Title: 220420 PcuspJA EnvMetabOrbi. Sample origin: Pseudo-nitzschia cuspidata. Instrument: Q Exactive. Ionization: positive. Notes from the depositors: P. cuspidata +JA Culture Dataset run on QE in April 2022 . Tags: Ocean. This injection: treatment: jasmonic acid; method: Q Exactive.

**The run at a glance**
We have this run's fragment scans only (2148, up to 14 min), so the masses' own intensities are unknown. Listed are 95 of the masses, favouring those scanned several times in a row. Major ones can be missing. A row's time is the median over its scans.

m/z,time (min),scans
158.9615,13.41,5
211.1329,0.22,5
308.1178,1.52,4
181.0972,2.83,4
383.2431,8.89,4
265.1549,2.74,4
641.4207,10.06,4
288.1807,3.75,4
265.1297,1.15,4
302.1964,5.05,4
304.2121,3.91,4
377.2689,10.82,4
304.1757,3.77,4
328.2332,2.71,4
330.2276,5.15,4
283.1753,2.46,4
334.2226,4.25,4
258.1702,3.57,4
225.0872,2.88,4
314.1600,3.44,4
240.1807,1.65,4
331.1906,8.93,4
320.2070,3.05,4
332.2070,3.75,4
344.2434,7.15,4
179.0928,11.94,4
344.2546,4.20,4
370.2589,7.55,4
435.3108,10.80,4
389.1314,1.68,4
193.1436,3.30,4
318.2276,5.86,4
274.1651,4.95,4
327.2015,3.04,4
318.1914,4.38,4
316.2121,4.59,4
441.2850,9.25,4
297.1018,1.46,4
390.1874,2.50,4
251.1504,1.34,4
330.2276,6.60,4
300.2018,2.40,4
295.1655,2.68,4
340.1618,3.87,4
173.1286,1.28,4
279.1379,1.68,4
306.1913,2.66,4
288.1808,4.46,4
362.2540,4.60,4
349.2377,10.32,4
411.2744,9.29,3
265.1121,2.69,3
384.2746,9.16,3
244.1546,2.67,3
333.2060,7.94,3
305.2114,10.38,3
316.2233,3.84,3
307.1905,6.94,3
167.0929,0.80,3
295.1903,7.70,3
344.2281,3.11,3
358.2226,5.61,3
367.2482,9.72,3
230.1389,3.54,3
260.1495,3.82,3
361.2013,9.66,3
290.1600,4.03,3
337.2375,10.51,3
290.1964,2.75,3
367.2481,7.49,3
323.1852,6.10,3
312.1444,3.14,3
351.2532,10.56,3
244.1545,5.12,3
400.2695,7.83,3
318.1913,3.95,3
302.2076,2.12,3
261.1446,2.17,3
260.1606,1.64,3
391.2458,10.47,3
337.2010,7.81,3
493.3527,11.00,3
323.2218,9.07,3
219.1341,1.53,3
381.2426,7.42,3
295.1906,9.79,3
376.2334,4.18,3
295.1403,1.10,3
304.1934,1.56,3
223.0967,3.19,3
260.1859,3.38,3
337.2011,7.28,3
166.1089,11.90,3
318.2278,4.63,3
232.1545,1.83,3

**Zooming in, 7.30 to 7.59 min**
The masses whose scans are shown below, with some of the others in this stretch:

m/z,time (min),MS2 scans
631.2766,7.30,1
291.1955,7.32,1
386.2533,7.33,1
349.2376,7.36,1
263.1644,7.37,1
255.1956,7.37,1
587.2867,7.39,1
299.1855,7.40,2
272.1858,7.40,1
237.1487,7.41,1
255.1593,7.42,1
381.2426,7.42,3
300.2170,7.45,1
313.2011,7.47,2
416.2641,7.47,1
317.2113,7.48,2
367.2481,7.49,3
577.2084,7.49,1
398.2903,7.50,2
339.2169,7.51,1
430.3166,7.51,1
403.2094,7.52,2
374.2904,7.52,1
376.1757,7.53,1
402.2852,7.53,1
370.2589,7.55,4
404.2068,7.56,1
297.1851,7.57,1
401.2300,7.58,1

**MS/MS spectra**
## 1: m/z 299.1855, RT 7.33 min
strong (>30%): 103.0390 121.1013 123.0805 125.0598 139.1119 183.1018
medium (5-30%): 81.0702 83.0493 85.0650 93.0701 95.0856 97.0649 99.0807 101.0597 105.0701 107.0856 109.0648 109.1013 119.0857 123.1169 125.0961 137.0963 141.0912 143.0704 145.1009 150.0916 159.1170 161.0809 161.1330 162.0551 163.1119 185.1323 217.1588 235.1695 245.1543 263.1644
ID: Composition C16H27O5+; not identified further.
Assigned peaks:
81.0702: C6H9+
83.0493: C5H7O+
85.0650: C5H9O+
93.0701: C7H9+
95.0856: C7H11+
97.0649: C6H9O+
99.0807: C6H11O+
101.0597: C5H9O2+
103.0390: C4H7O3+
105.0701: C8H9+
107.0856: C8H11+
109.0648: C7H9O+
109.1013: C8H13+
119.0857: C9H11+
123.1169: C9H15+
125.0598: C7H9O2+
125.0961: C8H13O+
139.1119: C9H15O+
141.0912: C8H13O2+
143.0704: C7H11O3+
145.1009: C11H13+
159.1170: C12H15+
161.0809: C7H13O4+
161.1330: C12H17+
163.1119: C11H15O+
183.1018: C10H15O3+
185.1323: C14H17+
217.1588: C15H21O+
235.1695: C15H23O2+ (loss of CH2O2 + H2O)
245.1543: C16H21O2+ (loss of 3 H2O)
263.1644: C16H23O3+ (loss of 2 H2O)

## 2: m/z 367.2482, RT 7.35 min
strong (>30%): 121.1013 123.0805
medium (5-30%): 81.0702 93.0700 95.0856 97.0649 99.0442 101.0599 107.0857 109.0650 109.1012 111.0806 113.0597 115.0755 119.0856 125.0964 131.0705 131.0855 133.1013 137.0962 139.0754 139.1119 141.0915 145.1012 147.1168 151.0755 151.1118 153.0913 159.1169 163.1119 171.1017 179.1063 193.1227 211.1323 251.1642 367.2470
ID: Composition C21H35O5+; not identified further.
Assigned peaks:
81.0702: C6H9+
93.0700: C7H9+
95.0856: C7H11+
97.0649: C6H9O+
99.0442: C5H7O2+
101.0599: C5H9O2+
107.0857: C8H11+
109.0650: C7H9O+
109.1012: C8H13+
111.0806: C7H11O+
113.0597: C6H9O2+
115.0755: C6H11O2+
119.0856: C9H11+
125.0964: C8H13O+
131.0705: C6H11O3+
131.0855: C10H11+
139.0754: C8H11O2+
139.1119: C9H15O+
141.0915: C8H13O2+
145.1012: C11H13+
147.1168: C11H15+
151.0755: C9H11O2+
151.1118: C10H15O+
153.0913: C9H13O2+
159.1169: C12H15+
163.1119: C11H15O+
171.1017: C9H15O3+
179.1063: C11H15O2+
193.1227: C12H17O2+
211.1323: C12H19O3+
251.1642: C15H23O3+
367.2470: C21H35O5+ precursor

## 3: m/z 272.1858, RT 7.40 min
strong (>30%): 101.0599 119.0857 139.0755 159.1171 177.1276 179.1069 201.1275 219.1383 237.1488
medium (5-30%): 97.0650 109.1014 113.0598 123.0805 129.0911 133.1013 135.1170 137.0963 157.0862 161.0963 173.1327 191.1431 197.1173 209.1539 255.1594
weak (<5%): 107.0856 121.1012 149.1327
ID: Composition C14H26NO4+; not identified further.
Assigned peaks:
97.0650: C6H9O+
101.0599: C5H9O2+
109.1014: C8H13+
113.0598: C6H9O2+
119.0857: C9H11+
129.0911: C7H13O2+
135.1170: C10H15+
139.0755: C8H11O2+
157.0862: C8H13O3+
159.1171: C12H15+
161.0963: C11H13O+
173.1327: C13H17+
177.1276: C12H17O+
179.1069: C11H15O2+
191.1431: C13H19O+
197.1173: C11H17O3+ (loss of C3H9NO)
201.1275: C14H17O+
209.1539: C13H21O2+ (loss of CH5NO2)
219.1383: C14H19O2+ (loss of 2 H2O + NH3)
237.1488: C14H21O3+ (loss of H2O + NH3)
255.1594: C14H23O4+ (loss of NH3)

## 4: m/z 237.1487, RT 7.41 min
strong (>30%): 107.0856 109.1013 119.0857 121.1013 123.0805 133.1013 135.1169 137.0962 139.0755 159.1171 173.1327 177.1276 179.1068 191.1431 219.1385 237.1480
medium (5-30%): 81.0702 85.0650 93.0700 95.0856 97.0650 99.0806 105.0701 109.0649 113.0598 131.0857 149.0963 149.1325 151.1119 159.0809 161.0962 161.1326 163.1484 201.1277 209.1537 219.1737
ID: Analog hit: Dihydroartemisinin | CC1CCC2C(C)C(O)OC3OC4(C)CCC1C32OO4 | [M+H-2H2O]+ | delta -12.0000 | -C. Ion formula C14H21O3+. The formula is firmer than the structure.
Assigned peaks:
81.0702: C6H9+
85.0650: C5H9O+
93.0700: C7H9+
95.0856: C7H11+
97.0650: C6H9O+
105.0701: C8H9+
107.0856: C8H11+
109.0649: C7H9O+
109.1013: C8H13+
113.0598: C6H9O2+
119.0857: C9H11+
131.0857: C10H11+
135.1169: C10H15+
139.0755: C8H11O2+ (loss of C6H10O)
149.0963: C10H13O+ (loss of C4H8O2)
149.1325: C11H17+ (loss of C3H4O3)
151.1119: C10H15O+ (loss of C4H6O2)
159.1171: C12H15+ (loss of C2H6O3)
161.0962: C11H13O+ (loss of C3H8O2)
161.1326: C12H17+ (loss of C2H4O3)
163.1484: C12H19+ (loss of C2H2O3)
173.1327: C13H17+ (loss of CH2O2 + H2O)
177.1276: C12H17O+ (loss of C2H4O2)
179.1068: C11H15O2+ (loss of C3H6O)
191.1431: C13H19O+ (loss of CH2O2)
201.1277: C14H17O+ (loss of 2 H2O)
209.1537: C13H21O2+ (loss of CO)
219.1385: C14H19O2+ (loss of H2O)
237.1480: C14H21O3+ precursor

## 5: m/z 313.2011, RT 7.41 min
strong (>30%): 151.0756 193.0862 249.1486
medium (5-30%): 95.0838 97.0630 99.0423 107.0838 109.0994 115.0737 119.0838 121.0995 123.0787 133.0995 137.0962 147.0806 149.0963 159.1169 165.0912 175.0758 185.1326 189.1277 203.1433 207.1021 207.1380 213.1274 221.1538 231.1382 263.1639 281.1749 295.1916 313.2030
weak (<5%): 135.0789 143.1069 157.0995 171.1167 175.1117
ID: Likely formula C17H28O5 ([M+H]+, ion C17H29O5+).
Assigned peaks:
143.1069: C8H15O2+
147.0806: C10H11O+
149.0963: C10H13O+
151.0756: C9H11O2+
159.1169: C12H15+
165.0912: C10H13O2+
171.1167: C13H15+
185.1326: C14H17+
203.1433: C14H19O+
207.1380: C13H19O2+
213.1274: C15H17O+
221.1538: C14H21O2+ (loss of C3H8O3)
231.1382: C15H19O2+
249.1486: C15H21O3+
263.1639: C16H23O3+
281.1749: C16H25O4+ (loss of CH4O)
295.1916: C17H27O4+ (loss of H2O)
313.2030: C17H29O5+ precursor
Chance of each structure for C17H28O5 [M+H]+:
Arteether, CCOC1OC2OC3(C)CCC4C(C)CCC(C1C)C24OO3 (0.11)
methyl 9-(2-methoxy-3,4-dimethyl-5-oxofuran-2-yl)nonanoate, COC(=O)CCCCCCCCC1(OC)OC(=O)C(C)=C1C (0.10)
none of these (0.79)

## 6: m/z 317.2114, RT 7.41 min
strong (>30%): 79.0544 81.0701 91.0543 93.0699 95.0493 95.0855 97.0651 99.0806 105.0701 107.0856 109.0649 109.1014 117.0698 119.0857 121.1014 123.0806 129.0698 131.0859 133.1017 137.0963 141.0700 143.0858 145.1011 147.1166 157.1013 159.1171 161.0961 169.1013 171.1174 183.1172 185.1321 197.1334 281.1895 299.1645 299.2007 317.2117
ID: Composition C20H29O3+; not identified further.
Assigned peaks:
79.0544: C6H7+
81.0701: C6H9+
91.0543: C7H7+
93.0699: C7H9+
95.0493: C6H7O+
95.0855: C7H11+
97.0651: C6H9O+
99.0806: C6H11O+
105.0701: C8H9+
107.0856: C8H11+
109.0649: C7H9O+
109.1014: C8H13+
117.0698: C9H9+
119.0857: C9H11+
129.0698: C10H9+
131.0859: C10H11+
141.0700: C11H9+
143.0858: C11H11+
145.1011: C11H13+
147.1166: C11H15+
157.1013: C12H13+
159.1171: C12H15+
161.0961: C11H13O+
169.1013: C13H13+
171.1174: C13H15+
183.1172: C14H15+
185.1321: C14H17+
197.1334: C15H17+
281.1895: C20H25O+ (loss of 2 H2O)
299.2007: C20H27O2+ (loss of H2O)
317.2117: C20H29O3+ precursor

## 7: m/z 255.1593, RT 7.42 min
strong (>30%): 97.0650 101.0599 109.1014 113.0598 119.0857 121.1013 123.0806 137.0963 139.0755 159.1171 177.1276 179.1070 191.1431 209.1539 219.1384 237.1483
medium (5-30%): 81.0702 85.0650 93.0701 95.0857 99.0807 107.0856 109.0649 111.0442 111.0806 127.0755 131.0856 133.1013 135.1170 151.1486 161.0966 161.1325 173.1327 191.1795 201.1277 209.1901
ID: Composition C14H23O4+; not identified further.
Assigned peaks:
81.0702: C6H9+
85.0650: C5H9O+
93.0701: C7H9+
95.0857: C7H11+
97.0650: C6H9O+
99.0807: C6H11O+
101.0599: C5H9O2+
107.0856: C8H11+
109.0649: C7H9O+
109.1014: C8H13+
111.0442: C6H7O2+
111.0806: C7H11O+
113.0598: C6H9O2+
119.0857: C9H11+
127.0755: C7H11O2+
131.0856: C10H11+
135.1170: C10H15+
139.0755: C8H11O2+
151.1486: C11H19+
159.1171: C12H15+
161.0966: C11H13O+
161.1325: C12H17+ (loss of C2H6O4)
173.1327: C13H17+
177.1276: C12H17O+ (loss of C2H6O3)
179.1070: C11H15O2+ (loss of C3H8O2)
191.1431: C13H19O+ (loss of CH2O2 + H2O)
201.1277: C14H17O+ (loss of 3 H2O)
209.1539: C13H21O2+ (loss of CH2O2)
219.1384: C14H19O2+ (loss of 2 H2O)
237.1483: C14H21O3+ (loss of H2O)

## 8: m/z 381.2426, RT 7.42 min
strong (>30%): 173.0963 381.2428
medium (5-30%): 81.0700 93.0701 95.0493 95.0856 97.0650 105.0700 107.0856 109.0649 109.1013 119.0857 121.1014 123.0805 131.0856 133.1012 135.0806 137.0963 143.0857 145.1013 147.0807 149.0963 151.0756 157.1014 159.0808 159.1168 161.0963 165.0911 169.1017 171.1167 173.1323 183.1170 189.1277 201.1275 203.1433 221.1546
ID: Composition C25H33O3+; not identified further.
Assigned peaks:
81.0700: C6H9+
93.0701: C7H9+
95.0493: C6H7O+
95.0856: C7H11+
97.0650: C6H9O+
105.0700: C8H9+
107.0856: C8H11+
109.0649: C7H9O+
109.1013: C8H13+
119.0857: C9H11+
131.0856: C10H11+
135.0806: C9H11O+
143.0857: C11H11+
145.1013: C11H13+
147.0807: C10H11O+
149.0963: C10H13O+
151.0756: C9H11O2+
157.1014: C12H13+
159.0808: C11H11O+
159.1168: C12H15+
161.0963: C11H13O+
165.0911: C10H13O2+
169.1017: C13H13+
171.1167: C13H15+
173.0963: C12H13O+
173.1323: C13H17+
183.1170: C14H15+
189.1277: C13H17O+
201.1275: C14H17O+
203.1433: C14H19O+
221.1546: C14H21O2+
381.2428: C25H33O3+ precursor

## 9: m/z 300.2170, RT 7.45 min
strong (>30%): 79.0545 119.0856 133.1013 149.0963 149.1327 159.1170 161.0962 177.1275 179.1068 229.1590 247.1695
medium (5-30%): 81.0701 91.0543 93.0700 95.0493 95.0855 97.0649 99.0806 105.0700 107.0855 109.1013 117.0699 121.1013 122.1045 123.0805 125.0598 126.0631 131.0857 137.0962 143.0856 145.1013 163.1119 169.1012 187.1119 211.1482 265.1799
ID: Likely formula C16H26O4 ([M+NH4]+, ion C16H30NO4+).
Assigned peaks:
79.0545: C6H7+
81.0701: C6H9+
91.0543: C7H7+
93.0700: C7H9+
95.0493: C6H7O+
95.0855: C7H11+
97.0649: C6H9O+
99.0806: C6H11O+
105.0700: C8H9+
107.0855: C8H11+
109.1013: C8H13+
117.0699: C9H9+
119.0856: C9H11+
125.0598: C7H9O2+
131.0857: C10H11+
143.0856: C11H11+
145.1013: C11H13+
149.0963: C10H13O+
149.1327: C11H17+
159.1170: C12H15+
161.0962: C11H13O+
163.1119: C11H15O+
169.1012: C13H13+
187.1119: C13H15O+
211.1482: C16H19+
229.1590: C16H21O+
247.1695: C16H23O2+ (loss of 2 H2O + NH3)
265.1799: C16H25O3+ (loss of H2O + NH3)

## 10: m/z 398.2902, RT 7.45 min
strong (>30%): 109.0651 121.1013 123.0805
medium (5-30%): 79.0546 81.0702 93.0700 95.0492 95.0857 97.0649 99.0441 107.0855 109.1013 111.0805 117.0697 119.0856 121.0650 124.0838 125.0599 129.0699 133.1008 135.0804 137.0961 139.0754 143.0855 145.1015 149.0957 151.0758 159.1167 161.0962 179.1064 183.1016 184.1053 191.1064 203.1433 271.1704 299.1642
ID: Likely formula C22H36O5 ([M+NH4]+, ion C22H40NO5+).
Assigned peaks:
79.0546: C6H7+
81.0702: C6H9+
93.0700: C7H9+
95.0492: C6H7O+
95.0857: C7H11+
97.0649: C6H9O+
99.0441: C5H7O2+
107.0855: C8H11+
109.0651: C7H9O+
109.1013: C8H13+
111.0805: C7H11O+
117.0697: C9H9+
119.0856: C9H11+
121.0650: C8H9O+
125.0599: C7H9O2+
129.0699: C10H9+
135.0804: C9H11O+
139.0754: C8H11O2+
143.0855: C11H11+
145.1015: C11H13+
149.0957: C10H13O+
151.0758: C9H11O2+
159.1167: C12H15+
161.0962: C11H13O+
179.1064: C11H15O2+
183.1016: C10H15O3+
191.1064: C12H15O2+
203.1433: C14H19O+

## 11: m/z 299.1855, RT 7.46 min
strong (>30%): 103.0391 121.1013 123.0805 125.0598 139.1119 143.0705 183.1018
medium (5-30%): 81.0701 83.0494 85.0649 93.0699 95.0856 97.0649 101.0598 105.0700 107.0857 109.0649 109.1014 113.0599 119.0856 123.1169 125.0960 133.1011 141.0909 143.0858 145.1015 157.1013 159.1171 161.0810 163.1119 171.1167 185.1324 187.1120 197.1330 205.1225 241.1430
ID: Composition C16H27O5+; not identified further.
Assigned peaks:
81.0701: C6H9+
83.0494: C5H7O+
85.0649: C5H9O+
93.0699: C7H9+
95.0856: C7H11+
97.0649: C6H9O+
101.0598: C5H9O2+
103.0391: C4H7O3+
105.0700: C8H9+
107.0857: C8H11+
109.0649: C7H9O+
109.1014: C8H13+
113.0599: C6H9O2+
119.0856: C9H11+
123.1169: C9H15+
125.0598: C7H9O2+
125.0960: C8H13O+
139.1119: C9H15O+
141.0909: C8H13O2+
143.0705: C7H11O3+
143.0858: C11H11+
145.1015: C11H13+
157.1013: C12H13+
159.1171: C12H15+
161.0810: C7H13O4+
163.1119: C11H15O+
171.1167: C13H15+
183.1018: C10H15O3+
185.1324: C14H17+
187.1120: C13H15O+
197.1330: C15H17+
205.1225: C13H17O2+
241.1430: C13H21O4+ (loss of C3H6O)

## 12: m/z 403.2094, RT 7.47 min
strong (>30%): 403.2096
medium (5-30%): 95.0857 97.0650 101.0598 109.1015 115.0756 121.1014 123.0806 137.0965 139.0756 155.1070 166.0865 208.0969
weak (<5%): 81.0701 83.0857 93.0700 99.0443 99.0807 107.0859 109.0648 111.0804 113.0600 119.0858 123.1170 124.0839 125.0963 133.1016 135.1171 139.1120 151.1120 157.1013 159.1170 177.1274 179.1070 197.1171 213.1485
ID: Likely formula C21H32O6 ([M+Na]+, ion C21H32NaO6+).
Assigned peaks:
81.0701: C6H9+
83.0857: C6H11+
93.0700: C7H9+
95.0857: C7H11+
97.0650: C6H9O+
99.0443: C5H7O2+
99.0807: C6H11O+
101.0598: C5H9O2+
107.0859: C8H11+
109.0648: C7H9O+
109.1015: C8H13+
111.0804: C7H11O+
113.0600: C6H9O2+
115.0756: C6H11O2+
119.0858: C9H11+
123.1170: C9H15+
125.0963: C8H13O+
135.1171: C10H15+
139.0756: C8H11O2+
139.1120: C9H15O+
151.1120: C10H15O+
155.1070: C9H15O2+
157.1013: C12H13+
159.1170: C12H15+
177.1274: C12H17O+
179.1070: C11H15O2+
197.1171: C11H17O3+
213.1485: C12H21O3+
403.2096: C21H32NaO6+ precursor
Chance of each structure for C21H32O6 [M+Na]+:
Rustmicin, C=C1C=C(C)C(CC)OC(=O)C(C)C(=O)C(O)(CO)CC(OC)=CC(C)C1 (0.14)
C=C(C)C(O)C(C)C=CC=CCCC(O)CC1=C(C)C(=O)C(O)(C(C)O)O1 (0.04)
none of these (0.82)

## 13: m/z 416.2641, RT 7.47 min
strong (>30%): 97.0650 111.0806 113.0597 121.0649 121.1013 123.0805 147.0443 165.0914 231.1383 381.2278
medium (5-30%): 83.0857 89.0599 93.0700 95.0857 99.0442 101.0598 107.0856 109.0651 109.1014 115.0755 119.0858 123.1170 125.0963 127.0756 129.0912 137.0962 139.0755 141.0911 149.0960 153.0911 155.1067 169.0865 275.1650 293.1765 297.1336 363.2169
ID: Likely formula C21H34O7 ([M+NH4]+, ion C21H38NO7+).
Assigned peaks:
83.0857: C6H11+
89.0599: C4H9O2+
93.0700: C7H9+
95.0857: C7H11+
97.0650: C6H9O+
99.0442: C5H7O2+
101.0598: C5H9O2+
107.0856: C8H11+
109.0651: C7H9O+
109.1014: C8H13+
111.0806: C7H11O+
113.0597: C6H9O2+
115.0755: C6H11O2+
119.0858: C9H11+
121.0649: C8H9O+
123.1170: C9H15+
125.0963: C8H13O+
127.0756: C7H11O2+
129.0912: C7H13O2+
139.0755: C8H11O2+
141.0911: C8H13O2+
147.0443: C9H7O2+
149.0960: C10H13O+
153.0911: C9H13O2+
155.1067: C9H15O2+
165.0914: C10H13O2+
169.0865: C9H13O3+
363.2169: C21H31O5+ (loss of 2 H2O + NH3)
381.2278: C21H33O6+ (loss of H2O + NH3)

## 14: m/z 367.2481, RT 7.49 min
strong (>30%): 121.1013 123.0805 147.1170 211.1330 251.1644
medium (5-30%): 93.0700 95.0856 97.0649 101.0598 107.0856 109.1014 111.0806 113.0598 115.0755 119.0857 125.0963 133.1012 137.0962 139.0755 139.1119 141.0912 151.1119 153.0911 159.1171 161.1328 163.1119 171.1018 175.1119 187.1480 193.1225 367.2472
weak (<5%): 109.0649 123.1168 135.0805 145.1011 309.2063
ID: Composition C21H35O5+; not identified further.
Assigned peaks:
93.0700: C7H9+
95.0856: C7H11+
97.0649: C6H9O+
101.0598: C5H9O2+
107.0856: C8H11+
109.0649: C7H9O+
109.1014: C8H13+
111.0806: C7H11O+
113.0598: C6H9O2+
115.0755: C6H11O2+
119.0857: C9H11+
123.1168: C9H15+
125.0963: C8H13O+
135.0805: C9H11O+
139.0755: C8H11O2+
139.1119: C9H15O+
141.0912: C8H13O2+
145.1011: C11H13+
147.1170: C11H15+
151.1119: C10H15O+
153.0911: C9H13O2+
159.1171: C12H15+
161.1328: C12H17+
163.1119: C11H15O+
171.1018: C9H15O3+
175.1119: C12H15O+
187.1480: C14H19+
193.1225: C12H17O2+
211.1330: C12H19O3+
251.1644: C15H23O3+
309.2063: C18H29O4+ (loss of C3H6O)
367.2472: C21H35O5+ precursor

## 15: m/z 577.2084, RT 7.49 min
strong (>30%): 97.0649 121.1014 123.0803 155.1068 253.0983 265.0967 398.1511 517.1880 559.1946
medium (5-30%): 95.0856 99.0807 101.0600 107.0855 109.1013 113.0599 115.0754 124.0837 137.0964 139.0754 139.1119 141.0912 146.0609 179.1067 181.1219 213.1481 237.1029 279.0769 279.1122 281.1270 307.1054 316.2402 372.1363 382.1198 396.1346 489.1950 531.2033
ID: Ion formula probably C33H29N4O6+.
Assigned peaks:
95.0856: C7H11+
97.0649: C6H9O+
99.0807: C6H11O+
101.0600: C5H9O2+
107.0855: C8H11+
109.1013: C8H13+
113.0599: C6H9O2+
115.0754: C6H11O2+
139.0754: C8H11O2+
139.1119: C9H15O+
141.0912: C8H13O2+
146.0609: C9H8NO+
155.1068: C9H15O2+
179.1067: C11H15O2+
181.1219: C11H17O2+
237.1029: C15H13N2O+
253.0983: C15H13N2O2+
265.0967: C16H13N2O2+
279.0769: C16H11N2O3+
279.1122: C17H15N2O2+
281.1270: C14H19NO5+•
382.1198: C23H16N3O3+
396.1346: C24H18N3O3+
398.1511: C24H20N3O3+
517.1880: C31H25N4O4+ (loss of C2H4O2)
531.2033: C32H27N4O4+ (loss of CH2O2)

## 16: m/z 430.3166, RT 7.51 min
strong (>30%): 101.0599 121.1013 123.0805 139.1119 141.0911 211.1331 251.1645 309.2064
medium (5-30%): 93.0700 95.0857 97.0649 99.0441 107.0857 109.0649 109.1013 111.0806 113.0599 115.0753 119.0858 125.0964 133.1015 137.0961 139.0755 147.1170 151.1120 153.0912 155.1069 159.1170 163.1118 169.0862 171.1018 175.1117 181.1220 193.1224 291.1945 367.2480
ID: Tentative formulas, best first: C23H44NO6+ 0.52. Assuming C23H44NO6+: fragments: 367.2480 C21H35O5+, 211.1331 C12H19O3+, 193.1224 C12H17O2+, 181.1220 C11H17O2+, 175.1117 C12H15O+, 171.1018 C9H15O3+, 169.0862 C9H13O3+, 163.1118 C11H15O+, 159.1170 C12H15+, 155.1069 C9H15O2+, 153.0912 C9H13O2+, 151.1120 C10H15O+, 147.1170 C11H15+, 141.0911 C8H13O2+, 139.1119 C9H15O+, 139.0755 C8H11O2+, 125.0964 C8H13O+, 119.0858 C9H11+, 115.0753 C6H11O2+, 113.0599 C6H9O2+, 111.0806 C7H11O+, 109.1013 C8H13+, 109.0649 C7H9O+, 107.0857 C8H11+, 101.0599 C5H9O2+, 99.0441 C5H7O2+, 97.0649 C6H9O+, 95.0857 C7H11+, 93.0700 C7H9+. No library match.

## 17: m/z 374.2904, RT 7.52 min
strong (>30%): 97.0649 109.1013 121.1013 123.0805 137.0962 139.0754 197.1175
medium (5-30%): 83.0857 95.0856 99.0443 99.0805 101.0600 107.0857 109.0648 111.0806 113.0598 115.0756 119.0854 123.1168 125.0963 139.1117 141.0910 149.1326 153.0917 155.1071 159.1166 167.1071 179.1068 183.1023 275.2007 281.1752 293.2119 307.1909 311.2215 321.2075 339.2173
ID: Ion formula probably C20H40NO5+.
Assigned peaks:
83.0857: C6H11+
95.0856: C7H11+
97.0649: C6H9O+
99.0443: C5H7O2+
99.0805: C6H11O+
101.0600: C5H9O2+
107.0857: C8H11+
109.0648: C7H9O+
109.1013: C8H13+
111.0806: C7H11O+
113.0598: C6H9O2+
115.0756: C6H11O2+
119.0854: C9H11+
123.1168: C9H15+
125.0963: C8H13O+
139.0754: C8H11O2+
139.1117: C9H15O+
141.0910: C8H13O2+
149.1326: C11H17+
153.0917: C9H13O2+
155.1071: C9H15O2+
159.1166: C12H15+
167.1071: C10H15O2+
179.1068: C11H15O2+
183.1023: C10H15O3+
197.1175: C11H17O3+
275.2007: C18H27O2+
293.2119: C18H29O3+
311.2215: C18H31O4+

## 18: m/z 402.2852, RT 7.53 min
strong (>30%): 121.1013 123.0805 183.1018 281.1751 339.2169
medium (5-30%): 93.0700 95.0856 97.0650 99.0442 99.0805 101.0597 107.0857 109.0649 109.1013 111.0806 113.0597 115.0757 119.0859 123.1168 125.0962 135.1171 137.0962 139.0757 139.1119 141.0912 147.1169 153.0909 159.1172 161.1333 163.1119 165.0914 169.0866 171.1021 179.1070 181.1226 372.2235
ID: Ion formula probably C21H40NO6+. This spectrum alone may not be enough to confirm it.
Assigned peaks:
93.0700: C7H9+
95.0856: C7H11+
97.0650: C6H9O+
99.0442: C5H7O2+
99.0805: C6H11O+
101.0597: C5H9O2+
107.0857: C8H11+
109.0649: C7H9O+
109.1013: C8H13+
111.0806: C7H11O+
113.0597: C6H9O2+
115.0757: C6H11O2+
119.0859: C9H11+
123.1168: C9H15+
125.0962: C8H13O+
135.1171: C10H15+
139.0757: C8H11O2+
139.1119: C9H15O+
141.0912: C8H13O2+
147.1169: C11H15+
153.0909: C9H13O2+
159.1172: C12H15+
161.1333: C12H17+
163.1119: C11H15O+
165.0914: C10H13O2+
169.0866: C9H13O3+
171.1021: C9H15O3+
179.1070: C11H15O2+
181.1226: C11H17O2+
183.1018: C10H15O3+
339.2169: C19H31O5+

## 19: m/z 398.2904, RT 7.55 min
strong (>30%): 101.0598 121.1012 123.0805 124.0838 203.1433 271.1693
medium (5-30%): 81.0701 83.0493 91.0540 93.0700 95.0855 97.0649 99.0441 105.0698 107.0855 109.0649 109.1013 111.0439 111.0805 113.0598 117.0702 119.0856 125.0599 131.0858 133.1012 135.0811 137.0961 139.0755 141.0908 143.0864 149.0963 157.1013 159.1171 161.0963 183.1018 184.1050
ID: Likely formula C22H36O5 ([M+NH4]+, ion C22H40NO5+).
Assigned peaks:
81.0701: C6H9+
83.0493: C5H7O+
91.0540: C7H7+
93.0700: C7H9+
95.0855: C7H11+
97.0649: C6H9O+
99.0441: C5H7O2+
101.0598: C5H9O2+
105.0698: C8H9+
107.0855: C8H11+
109.0649: C7H9O+
109.1013: C8H13+
111.0439: C6H7O2+
111.0805: C7H11O+
113.0598: C6H9O2+
117.0702: C9H9+
119.0856: C9H11+
125.0599: C7H9O2+
131.0858: C10H11+
135.0811: C9H11O+
139.0755: C8H11O2+
141.0908: C8H13O2+
143.0864: C11H11+
149.0963: C10H13O+
157.1013: C12H13+
159.1171: C12H15+
161.0963: C11H13O+
183.1018: C10H15O3+
203.1433: C14H19O+

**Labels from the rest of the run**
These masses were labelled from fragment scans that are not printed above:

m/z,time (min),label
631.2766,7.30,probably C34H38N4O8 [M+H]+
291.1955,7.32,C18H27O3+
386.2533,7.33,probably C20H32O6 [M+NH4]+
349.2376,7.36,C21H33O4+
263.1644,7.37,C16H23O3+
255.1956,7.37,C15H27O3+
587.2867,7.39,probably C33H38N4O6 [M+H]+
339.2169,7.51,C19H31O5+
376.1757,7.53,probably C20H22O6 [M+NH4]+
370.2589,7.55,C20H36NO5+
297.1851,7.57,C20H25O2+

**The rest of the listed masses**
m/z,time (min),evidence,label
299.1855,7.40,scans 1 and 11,C16H27O5+
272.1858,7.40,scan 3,C14H26NO4+
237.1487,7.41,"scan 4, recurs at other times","C14H21O3+ (perhaps background, or a peak's tail)"
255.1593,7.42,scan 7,C14H23O4+
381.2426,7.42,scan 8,C25H33O3+
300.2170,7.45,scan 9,probably C16H26O4 [M+NH4]+
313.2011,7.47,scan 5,probably C17H28O5 [M+H]+
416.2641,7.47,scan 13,probably C21H34O7 [M+NH4]+
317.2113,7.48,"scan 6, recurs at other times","C20H29O3+ (perhaps background, or a peak's tail)"
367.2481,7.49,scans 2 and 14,C21H35O5+
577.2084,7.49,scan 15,tentatively C33H29N4O6+
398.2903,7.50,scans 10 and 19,probably C22H36O5 [M+NH4]+
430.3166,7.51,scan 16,unlabelled
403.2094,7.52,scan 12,probably C21H32O6 [M+Na]+
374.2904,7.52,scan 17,tentatively C20H40NO5+
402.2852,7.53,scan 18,tentatively C21H40NO6+
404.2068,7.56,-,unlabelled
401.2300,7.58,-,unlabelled